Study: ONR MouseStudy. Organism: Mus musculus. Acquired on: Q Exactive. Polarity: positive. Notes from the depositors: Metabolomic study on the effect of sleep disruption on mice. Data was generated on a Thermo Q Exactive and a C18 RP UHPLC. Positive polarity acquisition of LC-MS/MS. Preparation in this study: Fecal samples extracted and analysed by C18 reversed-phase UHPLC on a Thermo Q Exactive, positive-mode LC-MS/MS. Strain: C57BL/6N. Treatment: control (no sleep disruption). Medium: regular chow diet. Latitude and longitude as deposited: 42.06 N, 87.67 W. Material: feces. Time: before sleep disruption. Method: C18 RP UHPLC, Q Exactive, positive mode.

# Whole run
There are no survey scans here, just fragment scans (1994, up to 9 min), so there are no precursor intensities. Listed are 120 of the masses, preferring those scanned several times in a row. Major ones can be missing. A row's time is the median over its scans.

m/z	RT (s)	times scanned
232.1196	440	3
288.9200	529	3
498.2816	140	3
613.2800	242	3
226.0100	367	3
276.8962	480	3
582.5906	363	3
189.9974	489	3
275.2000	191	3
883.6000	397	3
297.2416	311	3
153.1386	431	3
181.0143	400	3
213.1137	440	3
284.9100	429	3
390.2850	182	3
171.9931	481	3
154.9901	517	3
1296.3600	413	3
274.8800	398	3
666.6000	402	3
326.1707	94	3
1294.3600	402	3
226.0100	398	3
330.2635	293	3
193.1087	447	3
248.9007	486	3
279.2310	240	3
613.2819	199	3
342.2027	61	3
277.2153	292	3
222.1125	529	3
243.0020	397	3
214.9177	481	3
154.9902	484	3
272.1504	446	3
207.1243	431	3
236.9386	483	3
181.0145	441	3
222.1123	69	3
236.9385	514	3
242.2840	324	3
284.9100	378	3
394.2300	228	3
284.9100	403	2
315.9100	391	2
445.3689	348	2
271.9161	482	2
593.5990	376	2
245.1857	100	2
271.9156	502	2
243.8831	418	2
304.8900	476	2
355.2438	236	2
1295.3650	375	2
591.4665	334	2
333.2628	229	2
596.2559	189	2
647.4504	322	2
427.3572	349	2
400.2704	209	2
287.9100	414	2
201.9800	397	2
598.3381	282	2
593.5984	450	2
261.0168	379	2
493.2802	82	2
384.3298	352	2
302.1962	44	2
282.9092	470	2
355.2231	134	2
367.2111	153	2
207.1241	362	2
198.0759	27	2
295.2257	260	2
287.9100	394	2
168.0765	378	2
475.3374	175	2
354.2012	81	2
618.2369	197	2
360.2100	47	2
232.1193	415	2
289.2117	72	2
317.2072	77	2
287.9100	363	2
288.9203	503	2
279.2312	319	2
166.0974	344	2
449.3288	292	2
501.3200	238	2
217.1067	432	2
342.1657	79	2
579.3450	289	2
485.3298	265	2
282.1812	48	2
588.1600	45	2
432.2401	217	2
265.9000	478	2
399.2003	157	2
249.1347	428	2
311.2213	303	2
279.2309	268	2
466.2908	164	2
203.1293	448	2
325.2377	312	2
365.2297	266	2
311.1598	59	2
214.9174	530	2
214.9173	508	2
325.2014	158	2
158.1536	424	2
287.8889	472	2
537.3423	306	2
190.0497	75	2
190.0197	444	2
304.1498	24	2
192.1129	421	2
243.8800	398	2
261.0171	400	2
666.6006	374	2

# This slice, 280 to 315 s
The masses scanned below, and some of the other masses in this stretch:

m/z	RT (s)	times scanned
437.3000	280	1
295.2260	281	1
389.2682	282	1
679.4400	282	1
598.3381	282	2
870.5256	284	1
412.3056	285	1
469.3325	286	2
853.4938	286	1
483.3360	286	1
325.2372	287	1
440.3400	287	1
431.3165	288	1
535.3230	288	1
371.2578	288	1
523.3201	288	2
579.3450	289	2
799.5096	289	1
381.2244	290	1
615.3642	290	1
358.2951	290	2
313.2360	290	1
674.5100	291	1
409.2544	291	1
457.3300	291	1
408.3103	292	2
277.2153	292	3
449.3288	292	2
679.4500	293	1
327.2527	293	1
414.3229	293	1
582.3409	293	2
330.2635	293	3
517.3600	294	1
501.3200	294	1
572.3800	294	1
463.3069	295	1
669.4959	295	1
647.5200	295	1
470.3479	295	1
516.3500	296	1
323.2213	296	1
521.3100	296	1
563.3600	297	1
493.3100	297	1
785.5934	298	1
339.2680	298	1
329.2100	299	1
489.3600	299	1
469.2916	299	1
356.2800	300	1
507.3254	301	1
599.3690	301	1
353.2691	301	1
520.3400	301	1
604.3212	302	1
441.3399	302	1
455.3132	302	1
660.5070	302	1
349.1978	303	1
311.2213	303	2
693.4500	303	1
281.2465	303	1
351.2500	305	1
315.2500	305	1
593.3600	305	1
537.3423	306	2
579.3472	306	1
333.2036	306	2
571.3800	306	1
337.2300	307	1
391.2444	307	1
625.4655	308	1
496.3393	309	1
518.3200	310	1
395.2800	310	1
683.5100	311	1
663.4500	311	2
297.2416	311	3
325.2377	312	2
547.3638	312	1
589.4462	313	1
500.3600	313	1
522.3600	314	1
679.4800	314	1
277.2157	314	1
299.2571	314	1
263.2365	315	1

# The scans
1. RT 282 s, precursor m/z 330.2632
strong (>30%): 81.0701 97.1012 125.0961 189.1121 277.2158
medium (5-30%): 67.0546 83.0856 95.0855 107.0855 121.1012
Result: C18H36NO4+; most likely C18H32O4 as [M+NH4]+. No structure assigned. Likely class: Fatty Acyls.
Peak assignments:
  277.2158: C18H29O2+ loss of 2 H2O + NH3
  189.1121: C9H17O4+ loss of C9H19N
  125.0961: C8H13O+
  107.0855: C8H11+
  97.1012: C7H13+
  95.0855: C7H11+
  83.0856: C6H11+
  81.0701: C6H9+
  67.0546: C5H7+

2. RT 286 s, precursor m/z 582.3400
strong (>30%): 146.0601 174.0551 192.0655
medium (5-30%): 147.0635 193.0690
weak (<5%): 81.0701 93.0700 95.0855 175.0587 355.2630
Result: Ion formula C34H48NO7+; adduct and structure open. Likely class: Steroids and steroid derivatives. A better scan would help confirm this.
Peak assignments:
  192.0655: C10H10NO3+
  174.0551: C10H8NO2+
  146.0601: C9H8NO+

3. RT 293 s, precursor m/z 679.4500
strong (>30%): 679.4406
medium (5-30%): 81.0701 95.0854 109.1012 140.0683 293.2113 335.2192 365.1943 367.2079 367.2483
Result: Small ions: 109.1012 C8H13+, 95.0854 C7H11+, 81.0701 C6H9+.

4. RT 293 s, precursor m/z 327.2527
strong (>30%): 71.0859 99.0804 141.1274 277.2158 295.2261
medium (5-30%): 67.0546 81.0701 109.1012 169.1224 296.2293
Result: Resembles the [M+H-H2O]+ spectrum of FA 18:1;O methyl ester (m/z 295.2632); the precursor differs by +O2. That gives C19H35O4+. The formula is firmer than the structure.
Peak assignments:
  295.2261: C18H31O3+ loss of CH4O
  277.2158: C18H29O2+
  169.1224: C10H17O2+ loss of C9H18O2
  109.1012: C8H13+
  81.0701: C6H9+
  71.0859: C5H11+
  67.0546: C5H7+

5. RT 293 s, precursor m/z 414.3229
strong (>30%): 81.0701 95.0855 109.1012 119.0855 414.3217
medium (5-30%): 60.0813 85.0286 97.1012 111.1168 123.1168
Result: Ion formula C23H44NO5+; adduct and structure open.
Peak assignments:
  414.3217: precursor
  123.1168: C9H15+
  119.0855: C9H11+
  111.1168: C8H15+
  109.1012: C8H13+
  97.1012: C7H13+
  95.0855: C7H11+
  85.0286: C4H5O2+
  81.0701: C6H9+
  60.0813: C3H10N+

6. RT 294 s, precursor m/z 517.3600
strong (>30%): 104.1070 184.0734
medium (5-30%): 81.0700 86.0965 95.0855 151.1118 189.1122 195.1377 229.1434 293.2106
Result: Small ions: 104.1070 C5H14NO+, 95.0855 C7H11+, 86.0965 C5H12N+, 81.0700 C6H9+.

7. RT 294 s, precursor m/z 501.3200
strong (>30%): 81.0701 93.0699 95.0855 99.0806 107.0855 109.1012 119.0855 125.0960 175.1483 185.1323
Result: Best ion formula, uncertain: C30H45O6+.
Peak assignments:
  185.1323: C14H17+
  175.1483: C13H19+
  125.0960: C8H13O+
  119.0855: C9H11+
  109.1012: C8H13+
  107.0855: C8H11+
  99.0806: C6H11O+
  95.0855: C7H11+
  93.0699: C7H9+
  81.0701: C6H9+

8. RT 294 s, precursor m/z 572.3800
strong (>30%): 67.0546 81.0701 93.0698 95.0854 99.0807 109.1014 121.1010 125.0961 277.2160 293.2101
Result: Best ion formula, uncertain: C30H54NO9+.
Peak assignments:
  293.2101: C18H29O3+
  277.2160: C18H29O2+
  125.0961: C8H13O+
  109.1014: C8H13+
  99.0807: C6H11O+
  95.0854: C7H11+
  93.0698: C7H9+
  81.0701: C6H9+
  67.0546: C5H7+

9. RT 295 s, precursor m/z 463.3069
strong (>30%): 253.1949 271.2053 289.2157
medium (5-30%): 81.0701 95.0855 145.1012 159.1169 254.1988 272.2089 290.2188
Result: C27H43O6+; most likely C27H42O6 as [M+H]+. No structure assigned. A better scan would help confirm this.
Peak assignments:
  289.2157: C19H29O2+ loss of C8H14O4
  271.2053: C19H27O+ loss of C8H16O5
  253.1949: C19H25+
  159.1169: C12H15+
  145.1012: C11H13+
  95.0855: C7H11+
  81.0701: C6H9+

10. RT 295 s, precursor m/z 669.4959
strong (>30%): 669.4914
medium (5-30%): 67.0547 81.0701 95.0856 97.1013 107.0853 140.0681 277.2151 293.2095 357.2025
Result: Small ions: 107.0853 C8H11+, 97.1013 C7H13+, 95.0856 C7H11+, 81.0701 C6H9+, 67.0547 C5H7+.

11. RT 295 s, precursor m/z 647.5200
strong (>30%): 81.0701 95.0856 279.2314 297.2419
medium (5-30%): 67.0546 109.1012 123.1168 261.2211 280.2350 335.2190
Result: Ranked ion formulas (unconfirmed): C35H71N2O8+, score 0.35. Small ions: 123.1168 C9H15+, 109.1012 C8H13+, 95.0856 C7H11+, 81.0701 C6H9+, 67.0546 C5H7+.

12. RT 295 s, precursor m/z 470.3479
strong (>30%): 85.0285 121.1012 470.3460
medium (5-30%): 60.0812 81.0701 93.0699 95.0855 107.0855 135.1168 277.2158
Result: Lipid: CAR 19:2;O2 (C26H47NO6, [M+H]+).
Peak assignments:
  470.3460: precursor
  277.2158: C18H29O2+ loss of C8H19NO4
  135.1168: C10H15+
  107.0855: C8H11+
  95.0855: C7H11+
  93.0699: C7H9+
  85.0285: C4H5O2+
  81.0701: C6H9+
  60.0812: C3H10N+

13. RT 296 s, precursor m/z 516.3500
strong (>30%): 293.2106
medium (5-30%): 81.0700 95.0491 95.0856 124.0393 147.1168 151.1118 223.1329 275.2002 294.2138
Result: Ranked ion formulas (unconfirmed): C27H50NO8+, score 0.11. Small ions: 147.1168 C11H15+, 95.0856 C7H11+, 81.0700 C6H9+.

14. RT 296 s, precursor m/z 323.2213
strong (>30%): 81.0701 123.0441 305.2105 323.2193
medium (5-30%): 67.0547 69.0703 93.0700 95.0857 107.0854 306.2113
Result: C19H31O4+; most likely C19H30O4 as [M+H]+. No structure assigned.
Peak assignments:
  323.2193: precursor
  305.2105: C19H29O3+ loss of H2O
  123.0441: C7H7O2+
  107.0854: C8H11+
  95.0857: C7H11+
  93.0700: C7H9+
  81.0701: C6H9+
  69.0703: C5H9+
  67.0547: C5H7+

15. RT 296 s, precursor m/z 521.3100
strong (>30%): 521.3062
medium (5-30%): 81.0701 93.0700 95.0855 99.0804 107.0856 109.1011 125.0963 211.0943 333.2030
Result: Small ions: 109.1011 C8H13+, 107.0856 C8H11+, 95.0855 C7H11+, 93.0700 C7H9+, 81.0701 C6H9+.

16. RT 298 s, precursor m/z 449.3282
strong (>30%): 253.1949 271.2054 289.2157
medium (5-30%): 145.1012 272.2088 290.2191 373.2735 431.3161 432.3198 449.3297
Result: C27H45O5+; most likely C27H44O5 as [M+H]+. No structure assigned. Likely class: Steroids and steroid derivatives.
Peak assignments:
  449.3297: precursor
  431.3161: C27H43O4+ loss of H2O
  373.2735: C24H37O3+ loss of C3H8O2
  289.2157: C19H29O2+ loss of C8H16O3
  271.2054: C19H27O+ loss of C8H18O4
  145.1012: C11H13+

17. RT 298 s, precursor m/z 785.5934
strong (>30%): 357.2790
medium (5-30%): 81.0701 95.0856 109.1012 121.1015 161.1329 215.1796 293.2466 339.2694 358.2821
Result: Ion formula C48H81O8+; adduct and structure open.
Peak assignments:
  357.2790: C24H37O2+
  339.2694: C24H35O+
  293.2466: C19H33O2+
  215.1796: C16H23+
  161.1329: C12H17+
  109.1012: C8H13+
  95.0856: C7H11+
  81.0701: C6H9+

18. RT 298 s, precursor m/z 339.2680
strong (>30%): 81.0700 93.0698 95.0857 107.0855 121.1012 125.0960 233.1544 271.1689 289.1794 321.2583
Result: Best ion formula, uncertain: C24H35O+.
Peak assignments:
  321.2583: C24H33+ loss of H2O
  125.0960: C8H13O+
  107.0855: C8H11+
  95.0857: C7H11+
  93.0698: C7H9+
  81.0700: C6H9+

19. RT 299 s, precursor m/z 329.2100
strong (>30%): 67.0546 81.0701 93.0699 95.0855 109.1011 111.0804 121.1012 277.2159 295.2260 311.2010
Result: Level 4: C21H29O3+.
Peak assignments:
  311.2010: C21H27O2+ loss of H2O
  111.0804: C7H11O+
  109.1011: C8H13+
  95.0855: C7H11+
  93.0699: C7H9+
  81.0701: C6H9+
  67.0546: C5H7+

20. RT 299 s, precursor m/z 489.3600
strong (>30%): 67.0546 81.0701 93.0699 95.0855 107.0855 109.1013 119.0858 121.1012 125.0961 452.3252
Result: Ion formula C30H49O5+; adduct and structure open.
Peak assignments:
  452.3252: C30H44O3+•
  125.0961: C8H13O+
  119.0858: C9H11+
  109.1013: C8H13+
  107.0855: C8H11+
  95.0855: C7H11+
  93.0699: C7H9+
  81.0701: C6H9+
  67.0546: C5H7+

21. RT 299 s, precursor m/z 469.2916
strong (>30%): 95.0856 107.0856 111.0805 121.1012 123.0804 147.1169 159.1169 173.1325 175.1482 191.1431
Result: Ion formula C29H41O5+; adduct and structure open.
Peak assignments:
  191.1431: C13H19O+
  175.1482: C13H19+
  173.1325: C13H17+
  159.1169: C12H15+
  147.1169: C11H15+
  123.0804: C8H11O+
  111.0805: C7H11O+
  107.0856: C8H11+
  95.0856: C7H11+

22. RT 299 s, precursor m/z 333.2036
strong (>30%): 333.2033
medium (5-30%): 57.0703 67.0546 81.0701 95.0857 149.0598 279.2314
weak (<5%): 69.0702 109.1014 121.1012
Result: C18H30NaO4+; most likely C18H30O4 as [M+Na]+. No structure assigned.
Peak assignments:
  333.2033: precursor
  149.0598: C9H9O2+
  109.1014: C8H13+
  95.0857: C7H11+
  81.0701: C6H9+
  69.0702: C5H9+
  67.0546: C5H7+
  57.0703: C4H9+

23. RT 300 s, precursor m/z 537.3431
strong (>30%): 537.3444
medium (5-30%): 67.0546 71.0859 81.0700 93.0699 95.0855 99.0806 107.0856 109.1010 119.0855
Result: Best ion formula, uncertain: C28H50NaO8+. A better scan would help confirm this.
Peak assignments:
  537.3444: precursor
  119.0855: C9H11+
  109.1010: C8H13+
  107.0856: C8H11+
  99.0806: C6H11O+
  95.0855: C7H11+
  93.0699: C7H9+
  81.0700: C6H9+
  71.0859: C5H11+
  67.0546: C5H7+

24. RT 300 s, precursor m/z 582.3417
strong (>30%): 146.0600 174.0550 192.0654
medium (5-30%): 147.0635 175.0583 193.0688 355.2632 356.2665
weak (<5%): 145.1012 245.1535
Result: C34H48NO7+; most likely C34H47NO7 as [M+H]+. No structure assigned. Likely class: Steroids and steroid derivatives. A better scan would help confirm this.
Peak assignments:
  355.2632: C24H35O2+
  192.0654: C10H10NO3+
  174.0550: C10H8NO2+
  146.0600: C9H8NO+
Possible structures for C34H47NO7 [M+H]+ (probability):
  CC(CCC(=O)O)C1CCC2C3C(O)CC4CC(OC(=O)CC5C(=O)Nc6ccccc65)CCC4(C)C3CC(O)C12C (in silico): 0.15
  something else: 0.85

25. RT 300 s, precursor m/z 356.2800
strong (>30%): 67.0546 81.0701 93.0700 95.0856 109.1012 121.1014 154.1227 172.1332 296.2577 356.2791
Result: Ion formula C20H38NO4+; adduct and structure open.
Peak assignments:
  356.2791: precursor
  296.2577: C18H34NO2+ loss of C2H4O2
  172.1332: C9H18NO2+ loss of C11H20O2
  154.1227: C9H16NO+
  109.1012: C8H13+
  95.0856: C7H11+
  93.0700: C7H9+
  81.0701: C6H9+
  67.0546: C5H7+

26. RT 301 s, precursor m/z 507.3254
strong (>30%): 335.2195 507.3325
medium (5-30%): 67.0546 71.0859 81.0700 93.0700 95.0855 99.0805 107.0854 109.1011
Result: Small ions: 109.1011 C8H13+, 107.0854 C8H11+, 95.0855 C7H11+, 93.0700 C7H9+, 81.0700 C6H9+, 71.0859 C5H11+, 67.0546 C5H7+.

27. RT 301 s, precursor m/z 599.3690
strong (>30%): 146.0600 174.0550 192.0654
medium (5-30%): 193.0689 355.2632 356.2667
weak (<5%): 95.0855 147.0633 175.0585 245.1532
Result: C34H51N2O7+; most likely C34H47NO7 as [M+NH4]+. No structure assigned.
Peak assignments:
  355.2632: C24H35O2+
  192.0654: C10H10NO3+
  174.0550: C10H8NO2+
  146.0600: C9H8NO+
Possible structures for C34H47NO7 [M+NH4]+ (probability):
  CC(CCC(=O)O)C1CCC2C3C(O)CC4CC(OC(=O)CC5C(=O)Nc6ccccc65)CCC4(C)C3CC(O)C12C (in silico): 0.15
  something else: 0.85

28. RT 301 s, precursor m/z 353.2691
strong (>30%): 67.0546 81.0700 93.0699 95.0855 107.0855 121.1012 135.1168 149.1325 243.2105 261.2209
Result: C21H37O4+; most likely C21H36O4 as [M+H]+. No structure assigned.
Peak assignments:
  261.2209: C18H29O+ loss of C3H8O3
  243.2105: C18H27+
  149.1325: C11H17+
  135.1168: C10H15+
  107.0855: C8H11+
  95.0855: C7H11+
  93.0699: C7H9+
  81.0700: C6H9+
  67.0546: C5H7+

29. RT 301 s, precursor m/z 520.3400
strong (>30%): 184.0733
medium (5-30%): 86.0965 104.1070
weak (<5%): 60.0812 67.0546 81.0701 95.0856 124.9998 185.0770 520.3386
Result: lysophosphatidylcholine; LPC 18:2; C26H50NO7P; [M+H]+. The chain is known only by its carbons and double bonds.
Peak assignments:
  520.3386: precursor
  184.0733: C5H15NO4P+
  124.9998: C2H6O4P+
  104.1070: C5H14NO+
  86.0965: C5H12N+

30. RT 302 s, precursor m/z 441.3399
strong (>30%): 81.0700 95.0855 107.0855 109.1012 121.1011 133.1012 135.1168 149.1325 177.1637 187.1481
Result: Ion formula C29H45O3+; adduct and structure open.
Peak assignments:
  187.1481: C14H19+
  177.1637: C13H21+
  149.1325: C11H17+
  135.1168: C10H15+
  109.1012: C8H13+
  107.0855: C8H11+
  95.0855: C7H11+
  81.0700: C6H9+

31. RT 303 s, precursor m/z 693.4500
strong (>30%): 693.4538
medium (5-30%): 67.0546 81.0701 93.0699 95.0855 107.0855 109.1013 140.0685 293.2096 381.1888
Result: Small ions: 109.1013 C8H13+, 107.0855 C8H11+, 95.0855 C7H11+, 93.0699 C7H9+, 81.0701 C6H9+, 67.0546 C5H7+.

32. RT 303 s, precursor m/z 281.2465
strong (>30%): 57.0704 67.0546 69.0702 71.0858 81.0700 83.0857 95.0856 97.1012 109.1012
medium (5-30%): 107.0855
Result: Ion formula C18H33O2+; adduct and structure open. Likely class: Fatty Acyls.
Peak assignments:
  109.1012: C8H13+ loss of C10H20O2
  107.0855: C8H11+ loss of C10H22O2
  97.1012: C7H13+ loss of C11H20O2
  95.0856: C7H11+ loss of C11H22O2
  83.0857: C6H11+ loss of C12H22O2
  81.0700: C6H9+
  71.0858: C5H11+
  69.0702: C5H9+
  67.0546: C5H7+
  57.0704: C4H9+

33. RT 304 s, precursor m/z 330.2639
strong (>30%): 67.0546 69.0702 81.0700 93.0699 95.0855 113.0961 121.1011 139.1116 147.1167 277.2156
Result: [M+NH4]+ of C18H32O4; a weak lead is CCCCCC1OC1CC1OC1CCCCCCCC(=O)O or something close to it.
Peak assignments:
  277.2156: C18H29O2+ loss of 2 H2O + NH3
  147.1167: C11H15+
  139.1116: C9H15O+ loss of C9H21NO3
  113.0961: C7H13O+
  95.0855: C7H11+
  93.0699: C7H9+
  81.0700: C6H9+
  69.0702: C5H9+
  67.0546: C5H7+
Possible structures for C18H32O4 [M+NH4]+ (probability):
  CCCCCC1OC1CC1OC1CCCCCCCC(=O)O: 0.41
  something else: 0.59

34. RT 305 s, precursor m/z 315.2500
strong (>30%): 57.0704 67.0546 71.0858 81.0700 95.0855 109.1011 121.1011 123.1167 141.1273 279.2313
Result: Ion formula C18H35O4+; adduct and structure open. This ion alone may not settle the call.
Peak assignments:
  279.2313: C18H31O2+ loss of 2 H2O
  141.1273: C9H17O+ loss of C9H18O3
  123.1167: C9H15+ loss of C9H20O4
  109.1011: C8H13+
  95.0855: C7H11+
  81.0700: C6H9+
  71.0858: C5H11+
  67.0546: C5H7+
  57.0704: C4H9+

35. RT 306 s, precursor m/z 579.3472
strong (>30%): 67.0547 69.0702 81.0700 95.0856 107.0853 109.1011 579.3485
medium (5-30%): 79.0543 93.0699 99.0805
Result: Ranked ion formulas (unconfirmed): C39H47O4+, score 0.16. Small ions: 109.1011 C8H13+, 107.0853 C8H11+, 95.0856 C7H11+, 93.0699 C7H9+, 81.0700 C6H9+, 79.0543 C6H7+, 69.0702 C5H9+, 67.0547 C5H7+.

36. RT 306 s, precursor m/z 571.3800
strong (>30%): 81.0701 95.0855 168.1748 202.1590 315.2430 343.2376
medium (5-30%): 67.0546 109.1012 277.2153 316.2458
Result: Best ion formula, uncertain: C32H51N4O5+.
Peak assignments:
  343.2376: C21H31N2O2+
  315.2430: C20H31N2O+
  277.2153: C18H29O2+
  202.1590: C14H20N+
  168.1748: C11H22N+
  109.1012: C8H13+
  95.0855: C7H11+
  81.0701: C6H9+
  67.0546: C5H7+

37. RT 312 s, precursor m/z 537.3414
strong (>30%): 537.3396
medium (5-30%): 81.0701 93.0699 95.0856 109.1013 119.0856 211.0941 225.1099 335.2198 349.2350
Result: Small ions: 119.0856 C9H11+, 109.1013 C8H13+, 95.0856 C7H11+, 93.0699 C7H9+, 81.0701 C6H9+.

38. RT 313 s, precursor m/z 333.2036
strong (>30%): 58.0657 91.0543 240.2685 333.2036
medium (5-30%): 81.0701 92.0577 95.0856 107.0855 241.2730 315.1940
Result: Ion formula C18H30NaO4+; adduct and structure open. This ion alone may not settle the call.
Peak assignments:
  333.2036: precursor
  315.1940: C18H28NaO3+ loss of H2O
  107.0855: C8H11+
  95.0856: C7H11+
  91.0543: C7H7+
  81.0701: C6H9+

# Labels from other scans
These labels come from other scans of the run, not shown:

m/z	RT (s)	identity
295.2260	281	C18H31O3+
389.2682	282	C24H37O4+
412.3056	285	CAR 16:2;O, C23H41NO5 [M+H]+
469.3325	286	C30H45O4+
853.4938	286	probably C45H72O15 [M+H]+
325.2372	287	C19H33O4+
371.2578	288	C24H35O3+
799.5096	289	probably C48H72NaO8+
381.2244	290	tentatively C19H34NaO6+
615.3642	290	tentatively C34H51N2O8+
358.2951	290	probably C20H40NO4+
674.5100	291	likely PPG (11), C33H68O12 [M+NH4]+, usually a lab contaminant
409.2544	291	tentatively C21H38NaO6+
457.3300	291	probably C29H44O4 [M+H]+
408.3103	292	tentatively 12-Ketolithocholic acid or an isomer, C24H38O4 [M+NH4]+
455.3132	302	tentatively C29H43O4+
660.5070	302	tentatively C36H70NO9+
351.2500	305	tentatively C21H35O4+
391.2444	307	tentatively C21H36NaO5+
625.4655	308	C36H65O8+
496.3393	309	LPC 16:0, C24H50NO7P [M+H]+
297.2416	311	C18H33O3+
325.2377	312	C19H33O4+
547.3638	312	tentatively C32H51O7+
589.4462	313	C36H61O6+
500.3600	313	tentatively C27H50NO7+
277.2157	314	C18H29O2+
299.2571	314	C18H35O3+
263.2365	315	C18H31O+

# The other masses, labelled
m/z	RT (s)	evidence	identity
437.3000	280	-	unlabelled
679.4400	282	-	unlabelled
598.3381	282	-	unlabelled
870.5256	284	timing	probably [M+NH4]+ of the molecule that gives 853.4938 (C45H72O15)
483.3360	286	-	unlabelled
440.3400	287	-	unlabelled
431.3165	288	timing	probably [M+H-H2O]+ of the molecule that gives 449.3288 (C27H44O5)
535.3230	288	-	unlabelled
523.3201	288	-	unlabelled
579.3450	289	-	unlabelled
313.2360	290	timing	probably [M+H]+ of the molecule that gives 330.2635 (tentatively CCCCCC1OC1CC1OC1CCCCCCCC(=O)O or an isomer)
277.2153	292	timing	probably [M+H-2H2O]+ of the molecule that gives 330.2635 (tentatively CCCCCC1OC1CC1OC1CCCCCCCC(=O)O or an isomer)
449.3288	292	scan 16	probably C27H44O5 [M+H]+
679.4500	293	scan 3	unlabelled
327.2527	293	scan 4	C19H35O4+
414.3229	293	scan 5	C23H44NO5+
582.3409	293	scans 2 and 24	probably C34H47NO7 [M+H]+
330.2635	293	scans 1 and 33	tentatively CCCCCC1OC1CC1OC1CCCCCCCC(=O)O or an isomer, C18H32O4 [M+NH4]+
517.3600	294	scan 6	unlabelled
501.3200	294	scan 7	tentatively C30H45O6+
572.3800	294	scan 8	tentatively C30H54NO9+
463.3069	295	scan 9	probably C27H42O6 [M+H]+
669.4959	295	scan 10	unlabelled
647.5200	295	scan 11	unlabelled
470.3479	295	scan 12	CAR 19:2;O2, C26H47NO6 [M+H]+
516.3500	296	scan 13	unlabelled
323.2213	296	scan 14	probably C19H30O4 [M+H]+
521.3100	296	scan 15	unlabelled
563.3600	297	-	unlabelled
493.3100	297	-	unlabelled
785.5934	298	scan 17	C48H81O8+
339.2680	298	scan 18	tentatively C24H35O+
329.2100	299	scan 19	C21H29O3+
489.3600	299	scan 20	C30H49O5+
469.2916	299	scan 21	C29H41O5+
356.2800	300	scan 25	C20H38NO4+
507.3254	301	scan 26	unlabelled
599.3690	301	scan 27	probably C34H47NO7 [M+NH4]+
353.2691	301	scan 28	probably C21H36O4 [M+H]+
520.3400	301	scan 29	LPC 18:2, C26H50NO7P [M+H]+
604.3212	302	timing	probably [M+Na]+ of the molecule that gives 599.3690 (C34H47NO7)
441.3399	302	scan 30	C29H45O3+
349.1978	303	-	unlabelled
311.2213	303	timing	probably [M+H]+ of the molecule that gives 333.2036 (C18H30O4)
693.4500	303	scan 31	unlabelled
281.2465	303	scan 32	C18H33O2+
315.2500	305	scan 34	probably C18H35O4+
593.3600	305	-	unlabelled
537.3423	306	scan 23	tentatively C28H50NaO8+
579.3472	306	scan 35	unlabelled
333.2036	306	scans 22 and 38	probably C18H30O4 [M+Na]+
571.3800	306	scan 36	tentatively C32H51N4O5+
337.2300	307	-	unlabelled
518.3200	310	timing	probably [M+Na]+ of the molecule that gives 496.3393 (LPC 16:0)
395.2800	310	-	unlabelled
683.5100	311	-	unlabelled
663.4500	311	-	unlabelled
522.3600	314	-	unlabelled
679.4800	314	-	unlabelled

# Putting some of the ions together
- At 286 s, 2 masses probably come from one molecule, C45H72O15: 853.4938 [M+H]+ and 870.5256 [M+NH4]+.
- At 292 s, 2 masses probably come from one molecule, C27H44O5: 449.3288 [M+H]+ and 431.3165 [M+H-H2O]+.
- At 293 s, 3 masses probably come from one molecule, tentatively CCCCCC1OC1CC1OC1CCCCCCCC(=O)O or an isomer (C18H32O4): 330.2635 [M+NH4]+, 313.2360 [M+H]+ and 277.2153 [M+H-2H2O]+.
- At 301 s, 2 masses probably come from one molecule, C34H47NO7: 599.3690 [M+NH4]+ and 604.3212 [M+Na]+.
- At 306 s, 2 masses probably come from one molecule, C18H30O4: 333.2036 [M+Na]+ and 311.2213 [M+H]+.
- At 309 s, 2 masses probably come from one molecule, LPC 16:0 (C24H50NO7P): 496.3393 [M+H]+ and 518.3200 [M+Na]+.